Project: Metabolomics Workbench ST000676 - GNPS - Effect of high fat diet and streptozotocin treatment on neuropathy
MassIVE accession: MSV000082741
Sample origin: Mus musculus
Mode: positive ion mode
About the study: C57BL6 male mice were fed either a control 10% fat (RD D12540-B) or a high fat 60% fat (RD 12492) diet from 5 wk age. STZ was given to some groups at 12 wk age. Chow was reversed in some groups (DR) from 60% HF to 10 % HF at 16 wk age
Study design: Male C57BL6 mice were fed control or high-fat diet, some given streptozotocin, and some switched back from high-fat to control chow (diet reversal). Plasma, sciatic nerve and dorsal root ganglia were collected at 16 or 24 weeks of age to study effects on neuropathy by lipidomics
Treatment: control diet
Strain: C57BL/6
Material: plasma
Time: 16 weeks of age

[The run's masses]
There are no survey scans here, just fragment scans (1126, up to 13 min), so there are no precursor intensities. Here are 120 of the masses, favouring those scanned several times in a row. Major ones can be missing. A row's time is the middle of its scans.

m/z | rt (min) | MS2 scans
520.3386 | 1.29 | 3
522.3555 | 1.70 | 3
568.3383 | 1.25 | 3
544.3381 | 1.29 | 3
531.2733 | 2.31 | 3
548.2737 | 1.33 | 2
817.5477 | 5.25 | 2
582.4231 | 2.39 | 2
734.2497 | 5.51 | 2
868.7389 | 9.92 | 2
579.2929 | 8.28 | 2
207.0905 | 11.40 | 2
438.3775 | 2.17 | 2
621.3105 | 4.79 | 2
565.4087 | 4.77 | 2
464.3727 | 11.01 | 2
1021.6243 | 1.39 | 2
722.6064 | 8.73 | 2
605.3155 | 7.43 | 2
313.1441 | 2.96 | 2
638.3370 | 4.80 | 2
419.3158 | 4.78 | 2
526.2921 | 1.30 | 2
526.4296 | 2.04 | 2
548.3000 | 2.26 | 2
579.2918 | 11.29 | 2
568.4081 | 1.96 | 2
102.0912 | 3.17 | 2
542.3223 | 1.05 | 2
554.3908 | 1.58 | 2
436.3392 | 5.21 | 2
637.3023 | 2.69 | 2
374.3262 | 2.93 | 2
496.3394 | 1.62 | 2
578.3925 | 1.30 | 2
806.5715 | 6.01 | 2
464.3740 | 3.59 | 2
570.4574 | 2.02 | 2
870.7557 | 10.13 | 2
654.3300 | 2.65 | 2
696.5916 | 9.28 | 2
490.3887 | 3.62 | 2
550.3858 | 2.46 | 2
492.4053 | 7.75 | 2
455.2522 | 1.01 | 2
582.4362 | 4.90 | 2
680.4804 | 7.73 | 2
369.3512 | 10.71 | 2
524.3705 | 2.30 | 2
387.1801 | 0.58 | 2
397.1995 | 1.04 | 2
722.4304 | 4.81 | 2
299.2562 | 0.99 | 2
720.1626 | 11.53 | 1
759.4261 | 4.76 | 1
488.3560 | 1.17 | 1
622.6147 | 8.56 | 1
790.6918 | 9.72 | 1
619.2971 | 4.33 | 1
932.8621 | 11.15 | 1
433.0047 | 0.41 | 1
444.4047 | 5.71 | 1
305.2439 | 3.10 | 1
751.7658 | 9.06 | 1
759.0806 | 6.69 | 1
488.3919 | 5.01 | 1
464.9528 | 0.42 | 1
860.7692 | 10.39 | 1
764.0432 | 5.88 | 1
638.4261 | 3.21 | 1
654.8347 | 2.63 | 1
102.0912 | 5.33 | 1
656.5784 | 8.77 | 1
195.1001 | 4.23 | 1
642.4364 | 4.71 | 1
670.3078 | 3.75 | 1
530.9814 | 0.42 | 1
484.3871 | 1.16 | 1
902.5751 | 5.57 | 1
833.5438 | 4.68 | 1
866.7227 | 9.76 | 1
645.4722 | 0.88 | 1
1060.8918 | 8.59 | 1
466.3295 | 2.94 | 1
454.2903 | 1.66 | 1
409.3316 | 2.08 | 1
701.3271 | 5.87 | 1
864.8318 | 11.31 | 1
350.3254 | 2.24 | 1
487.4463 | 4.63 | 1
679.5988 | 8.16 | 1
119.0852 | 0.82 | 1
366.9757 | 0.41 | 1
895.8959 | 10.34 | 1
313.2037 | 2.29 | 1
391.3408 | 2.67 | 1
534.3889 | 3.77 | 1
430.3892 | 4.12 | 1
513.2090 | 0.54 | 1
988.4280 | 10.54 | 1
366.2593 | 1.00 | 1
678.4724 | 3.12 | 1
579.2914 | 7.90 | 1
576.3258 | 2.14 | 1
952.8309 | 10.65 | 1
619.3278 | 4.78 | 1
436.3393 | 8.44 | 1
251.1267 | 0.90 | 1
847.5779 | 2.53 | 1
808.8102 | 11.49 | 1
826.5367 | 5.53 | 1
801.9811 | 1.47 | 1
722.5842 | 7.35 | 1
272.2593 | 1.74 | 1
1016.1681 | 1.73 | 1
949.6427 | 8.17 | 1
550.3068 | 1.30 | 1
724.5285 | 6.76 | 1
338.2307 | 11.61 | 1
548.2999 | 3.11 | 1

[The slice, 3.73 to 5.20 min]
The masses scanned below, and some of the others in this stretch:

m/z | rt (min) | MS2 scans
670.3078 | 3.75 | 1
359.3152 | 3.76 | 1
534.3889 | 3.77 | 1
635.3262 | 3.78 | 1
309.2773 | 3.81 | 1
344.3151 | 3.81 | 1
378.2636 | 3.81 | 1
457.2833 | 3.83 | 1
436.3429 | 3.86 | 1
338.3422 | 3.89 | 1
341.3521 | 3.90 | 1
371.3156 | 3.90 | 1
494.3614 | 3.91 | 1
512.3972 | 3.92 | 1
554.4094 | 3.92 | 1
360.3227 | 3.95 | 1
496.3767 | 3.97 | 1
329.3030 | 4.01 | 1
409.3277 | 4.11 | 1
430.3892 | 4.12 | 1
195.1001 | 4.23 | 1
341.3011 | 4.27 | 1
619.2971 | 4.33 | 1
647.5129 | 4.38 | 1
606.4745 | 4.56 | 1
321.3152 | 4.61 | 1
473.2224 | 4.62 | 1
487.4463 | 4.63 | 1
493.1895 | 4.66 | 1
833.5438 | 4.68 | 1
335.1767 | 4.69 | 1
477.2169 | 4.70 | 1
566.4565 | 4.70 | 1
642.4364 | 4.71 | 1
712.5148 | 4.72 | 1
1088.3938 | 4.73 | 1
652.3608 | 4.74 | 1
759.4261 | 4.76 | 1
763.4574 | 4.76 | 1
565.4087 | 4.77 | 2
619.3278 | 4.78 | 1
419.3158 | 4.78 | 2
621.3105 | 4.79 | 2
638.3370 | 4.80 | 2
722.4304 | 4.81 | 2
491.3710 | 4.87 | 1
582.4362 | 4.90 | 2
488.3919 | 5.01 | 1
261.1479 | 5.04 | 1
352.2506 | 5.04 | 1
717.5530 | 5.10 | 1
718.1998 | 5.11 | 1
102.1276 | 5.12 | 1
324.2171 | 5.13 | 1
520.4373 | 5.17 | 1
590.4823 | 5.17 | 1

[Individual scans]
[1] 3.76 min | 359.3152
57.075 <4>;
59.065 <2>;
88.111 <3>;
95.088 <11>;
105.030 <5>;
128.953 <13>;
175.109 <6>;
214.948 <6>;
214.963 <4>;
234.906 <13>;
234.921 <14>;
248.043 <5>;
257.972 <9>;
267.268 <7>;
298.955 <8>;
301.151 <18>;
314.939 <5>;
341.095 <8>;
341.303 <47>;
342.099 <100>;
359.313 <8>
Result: The ion is C21H43O4+. A better scan would help confirm this.

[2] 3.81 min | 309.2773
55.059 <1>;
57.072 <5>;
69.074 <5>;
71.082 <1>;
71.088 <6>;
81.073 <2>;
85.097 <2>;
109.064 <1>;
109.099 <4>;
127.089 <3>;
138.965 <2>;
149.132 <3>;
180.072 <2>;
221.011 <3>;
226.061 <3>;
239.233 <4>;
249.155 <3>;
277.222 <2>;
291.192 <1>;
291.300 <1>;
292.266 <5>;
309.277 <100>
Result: Low-mass fragments fit 149.132 C11H17+. Formula: undetermined. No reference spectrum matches.

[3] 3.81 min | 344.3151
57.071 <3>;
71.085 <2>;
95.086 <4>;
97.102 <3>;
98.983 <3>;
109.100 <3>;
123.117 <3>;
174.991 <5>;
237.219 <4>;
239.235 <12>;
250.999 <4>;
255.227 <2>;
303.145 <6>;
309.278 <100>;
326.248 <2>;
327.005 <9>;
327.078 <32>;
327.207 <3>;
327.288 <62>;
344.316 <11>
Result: Tentative composition C20H42NO3+.
Annotated peaks: 344.316: precursor; 327.288: C20H39O3+; 309.278: C20H37O2+
Possible structures for C20H38O3 [M+NH4]+ (probability): 5-oxoicosanoic acid, CCCCCCCCCCCCCCCC(=O)CCCC(=O)O, p=7%; 17-oxoicosanoic acid, CCCC(=O)CCCCCCCCCCCCCCCC(=O)O, p=4%; something else, p=89%

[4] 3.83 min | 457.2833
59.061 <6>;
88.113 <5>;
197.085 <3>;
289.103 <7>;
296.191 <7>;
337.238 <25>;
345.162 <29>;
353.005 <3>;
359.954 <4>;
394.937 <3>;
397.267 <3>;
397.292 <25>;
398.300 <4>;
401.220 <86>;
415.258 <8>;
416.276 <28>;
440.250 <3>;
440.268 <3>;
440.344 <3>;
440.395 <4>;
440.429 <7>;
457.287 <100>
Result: Mass differences fit C4H8 to 401.220. Low-mass fragments fit 59.061 C2H7N2+. Formula: undetermined. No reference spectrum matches.

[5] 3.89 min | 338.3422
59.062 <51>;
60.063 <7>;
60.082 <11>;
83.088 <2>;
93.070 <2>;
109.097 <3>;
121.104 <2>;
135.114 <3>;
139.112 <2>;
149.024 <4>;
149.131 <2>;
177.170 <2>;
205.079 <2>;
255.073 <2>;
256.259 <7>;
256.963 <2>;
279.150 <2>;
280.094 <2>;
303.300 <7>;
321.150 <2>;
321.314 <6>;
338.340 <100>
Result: Tentative composition C22H44NO+. A better scan would help confirm this.

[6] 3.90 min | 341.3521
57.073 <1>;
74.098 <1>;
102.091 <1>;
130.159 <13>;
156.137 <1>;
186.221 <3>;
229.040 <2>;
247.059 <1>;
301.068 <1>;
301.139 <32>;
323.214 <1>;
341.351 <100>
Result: Tentative composition C21H45N2O+.

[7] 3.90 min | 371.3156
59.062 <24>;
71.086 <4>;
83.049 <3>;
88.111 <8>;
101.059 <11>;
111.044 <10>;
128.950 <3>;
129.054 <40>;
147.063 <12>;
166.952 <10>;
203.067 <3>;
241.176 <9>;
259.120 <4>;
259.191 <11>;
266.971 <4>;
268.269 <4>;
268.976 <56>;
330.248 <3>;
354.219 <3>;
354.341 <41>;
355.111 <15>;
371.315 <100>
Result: Likely formula C22H42O4 ([M+H]+, ion C22H43O4+).

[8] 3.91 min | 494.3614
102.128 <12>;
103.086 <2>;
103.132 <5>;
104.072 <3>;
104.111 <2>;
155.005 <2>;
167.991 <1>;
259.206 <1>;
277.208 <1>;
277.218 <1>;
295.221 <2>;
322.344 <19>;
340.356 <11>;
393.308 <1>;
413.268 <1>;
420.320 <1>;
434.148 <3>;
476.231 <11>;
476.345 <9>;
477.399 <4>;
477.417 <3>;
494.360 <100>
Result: Tentative composition C25H53NO6P+. A better scan would help confirm this.

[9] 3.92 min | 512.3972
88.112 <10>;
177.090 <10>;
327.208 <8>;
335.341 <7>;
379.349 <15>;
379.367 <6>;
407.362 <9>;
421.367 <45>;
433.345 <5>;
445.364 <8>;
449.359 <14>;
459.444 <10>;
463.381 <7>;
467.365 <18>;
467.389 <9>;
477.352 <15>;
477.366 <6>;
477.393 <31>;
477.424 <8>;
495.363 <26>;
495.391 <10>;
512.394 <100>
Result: Tentative composition C29H54NO6+. A better scan would help confirm this.

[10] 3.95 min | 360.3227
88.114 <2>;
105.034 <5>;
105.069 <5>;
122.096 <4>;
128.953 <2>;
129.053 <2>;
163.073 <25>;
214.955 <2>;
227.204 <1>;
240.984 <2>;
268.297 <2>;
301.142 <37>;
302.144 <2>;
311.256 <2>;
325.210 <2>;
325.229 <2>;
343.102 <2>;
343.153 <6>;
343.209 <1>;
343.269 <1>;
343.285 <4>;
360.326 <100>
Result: The ion is C22H43NNaO+. This ion alone may not settle the call.

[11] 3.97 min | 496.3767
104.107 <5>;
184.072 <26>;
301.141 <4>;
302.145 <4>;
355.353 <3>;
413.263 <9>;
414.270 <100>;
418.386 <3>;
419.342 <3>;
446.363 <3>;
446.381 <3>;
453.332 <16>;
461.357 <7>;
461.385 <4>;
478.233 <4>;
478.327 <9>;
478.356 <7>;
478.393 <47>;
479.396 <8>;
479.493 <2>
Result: Tentative composition C25H55NO6P+. A better scan would help confirm this.

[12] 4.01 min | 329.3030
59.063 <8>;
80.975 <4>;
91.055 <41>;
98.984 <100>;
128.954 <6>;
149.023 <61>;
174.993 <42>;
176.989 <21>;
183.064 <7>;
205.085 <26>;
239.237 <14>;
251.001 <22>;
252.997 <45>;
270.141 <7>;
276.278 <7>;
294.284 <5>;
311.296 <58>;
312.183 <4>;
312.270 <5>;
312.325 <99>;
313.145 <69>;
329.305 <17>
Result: Tentative composition C20H41O3+. A better scan would help confirm this.

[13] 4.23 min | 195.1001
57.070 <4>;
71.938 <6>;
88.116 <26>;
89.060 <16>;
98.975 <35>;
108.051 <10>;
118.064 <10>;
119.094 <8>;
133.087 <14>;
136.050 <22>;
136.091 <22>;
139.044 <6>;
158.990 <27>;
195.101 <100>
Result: Low-mass fragments fit 133.087 C6H13O3+, 89.060 C4H9O2+, 57.070 C4H9+. Formula: undetermined. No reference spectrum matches.

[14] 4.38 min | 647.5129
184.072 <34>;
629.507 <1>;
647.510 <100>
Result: The ion is C35H72N2O6P+. A better scan would help confirm this.

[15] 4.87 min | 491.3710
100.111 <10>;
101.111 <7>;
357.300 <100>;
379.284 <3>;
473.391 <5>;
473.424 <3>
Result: Formula candidates: C30H51O5+, score 0.09. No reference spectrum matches.

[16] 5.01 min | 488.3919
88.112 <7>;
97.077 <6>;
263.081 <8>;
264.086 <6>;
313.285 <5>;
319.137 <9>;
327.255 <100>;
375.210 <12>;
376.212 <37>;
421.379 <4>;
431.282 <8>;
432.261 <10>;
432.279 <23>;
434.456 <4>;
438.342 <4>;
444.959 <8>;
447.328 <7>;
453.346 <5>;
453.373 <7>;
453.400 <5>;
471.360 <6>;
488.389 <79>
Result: Low-mass fragments fit 97.077 C5H9N2+, 88.112 C5H14N+. Formula: undetermined. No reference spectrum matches.

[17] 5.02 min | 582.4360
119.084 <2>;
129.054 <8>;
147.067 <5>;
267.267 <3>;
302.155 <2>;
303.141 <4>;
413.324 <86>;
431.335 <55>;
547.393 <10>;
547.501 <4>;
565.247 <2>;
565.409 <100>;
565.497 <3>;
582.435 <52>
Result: Tentative composition C33H60NO7+.
Annotated peaks: 582.435: precursor; 565.409: C33H57O7+; 431.335: C24H47O6+; 413.324: C24H45O5+; 129.054: C6H9O3+

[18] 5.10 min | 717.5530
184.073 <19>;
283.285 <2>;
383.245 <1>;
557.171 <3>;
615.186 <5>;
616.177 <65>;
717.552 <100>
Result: Tentative composition C39H78N2O7P+. This ion alone may not settle the call.

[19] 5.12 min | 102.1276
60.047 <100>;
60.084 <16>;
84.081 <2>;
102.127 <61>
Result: Tentative composition C6H16N+. Much of the strong signal is not assigned to this ion.

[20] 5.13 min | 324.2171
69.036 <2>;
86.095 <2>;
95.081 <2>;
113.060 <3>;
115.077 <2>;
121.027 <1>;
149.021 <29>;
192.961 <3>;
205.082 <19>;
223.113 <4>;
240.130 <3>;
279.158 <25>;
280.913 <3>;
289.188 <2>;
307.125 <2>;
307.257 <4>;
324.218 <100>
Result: The ion is C18H30NO4+. A better scan would help confirm this.

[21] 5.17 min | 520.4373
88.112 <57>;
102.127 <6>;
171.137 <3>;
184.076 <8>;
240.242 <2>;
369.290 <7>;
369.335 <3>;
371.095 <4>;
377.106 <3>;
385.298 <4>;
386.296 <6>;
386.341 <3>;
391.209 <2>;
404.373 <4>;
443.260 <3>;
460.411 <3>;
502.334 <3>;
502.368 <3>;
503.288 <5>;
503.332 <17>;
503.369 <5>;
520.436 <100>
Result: Low-mass fragments fit 102.127 C6H16N+, 88.112 C5H14N+. Formula: undetermined. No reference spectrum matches.

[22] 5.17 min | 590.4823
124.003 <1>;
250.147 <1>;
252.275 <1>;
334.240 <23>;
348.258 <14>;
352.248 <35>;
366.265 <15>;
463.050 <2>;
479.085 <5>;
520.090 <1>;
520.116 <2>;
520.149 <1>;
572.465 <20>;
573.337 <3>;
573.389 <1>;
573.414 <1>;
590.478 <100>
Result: The ion is C33H68NO5S+. A better scan would help confirm this.

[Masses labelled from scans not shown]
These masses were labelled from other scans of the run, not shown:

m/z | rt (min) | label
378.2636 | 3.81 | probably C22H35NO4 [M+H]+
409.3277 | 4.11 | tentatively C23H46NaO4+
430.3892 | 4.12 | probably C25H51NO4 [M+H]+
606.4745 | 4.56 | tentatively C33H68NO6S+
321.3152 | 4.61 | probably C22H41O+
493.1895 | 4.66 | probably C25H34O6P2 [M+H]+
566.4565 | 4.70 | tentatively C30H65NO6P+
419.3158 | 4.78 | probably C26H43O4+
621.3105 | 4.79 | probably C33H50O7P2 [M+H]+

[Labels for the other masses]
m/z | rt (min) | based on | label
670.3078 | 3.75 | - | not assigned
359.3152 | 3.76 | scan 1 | probably C21H43O4+
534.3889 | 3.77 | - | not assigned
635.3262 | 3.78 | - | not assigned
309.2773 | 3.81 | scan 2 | not assigned
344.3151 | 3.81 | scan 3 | tentatively C20H42NO3+
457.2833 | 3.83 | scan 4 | not assigned
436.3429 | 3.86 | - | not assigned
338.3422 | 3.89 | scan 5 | tentatively C22H44NO+
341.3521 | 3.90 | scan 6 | tentatively C21H45N2O+
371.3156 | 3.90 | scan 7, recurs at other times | probably C22H42O4 [M+H]+ (perhaps background, or a peak's tail)
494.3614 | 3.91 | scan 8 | tentatively C25H53NO6P+
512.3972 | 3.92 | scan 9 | tentatively C29H54NO6+
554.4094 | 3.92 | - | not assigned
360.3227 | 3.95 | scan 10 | probably C22H43NNaO+
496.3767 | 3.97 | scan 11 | tentatively C25H55NO6P+
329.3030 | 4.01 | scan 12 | tentatively C20H41O3+
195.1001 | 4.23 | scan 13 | not assigned
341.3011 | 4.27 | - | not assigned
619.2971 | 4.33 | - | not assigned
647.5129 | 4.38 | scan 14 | probably C35H72N2O6P+
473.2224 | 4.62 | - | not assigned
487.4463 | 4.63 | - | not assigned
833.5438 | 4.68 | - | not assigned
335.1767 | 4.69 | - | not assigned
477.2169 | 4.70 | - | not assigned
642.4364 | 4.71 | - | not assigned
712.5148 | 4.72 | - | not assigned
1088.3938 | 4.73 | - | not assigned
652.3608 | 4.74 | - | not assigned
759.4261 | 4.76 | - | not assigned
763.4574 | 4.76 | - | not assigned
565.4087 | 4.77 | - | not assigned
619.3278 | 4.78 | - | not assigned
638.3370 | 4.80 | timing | probably [M+NH4]+ of the molecule that gives 621.3105 (C33H50O7P2)
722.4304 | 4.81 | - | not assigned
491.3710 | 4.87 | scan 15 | not assigned
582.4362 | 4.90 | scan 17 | tentatively C33H60NO7+
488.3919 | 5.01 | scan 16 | not assigned
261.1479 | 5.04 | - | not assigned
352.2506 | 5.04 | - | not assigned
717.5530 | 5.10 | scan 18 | tentatively C39H78N2O7P+
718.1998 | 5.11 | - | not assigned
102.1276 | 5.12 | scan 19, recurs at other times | tentatively C6H16N+ (the spectrum may be mixed) (perhaps background, or a peak's tail)
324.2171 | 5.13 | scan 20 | probably C18H30NO4+
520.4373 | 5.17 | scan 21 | not assigned
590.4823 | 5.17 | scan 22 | probably C33H68NO5S+

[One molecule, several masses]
- At 4.79 min, 2 masses probably come from one molecule, C33H50O7P2: 621.3105 [M+H]+ and 638.3370 [M+NH4]+.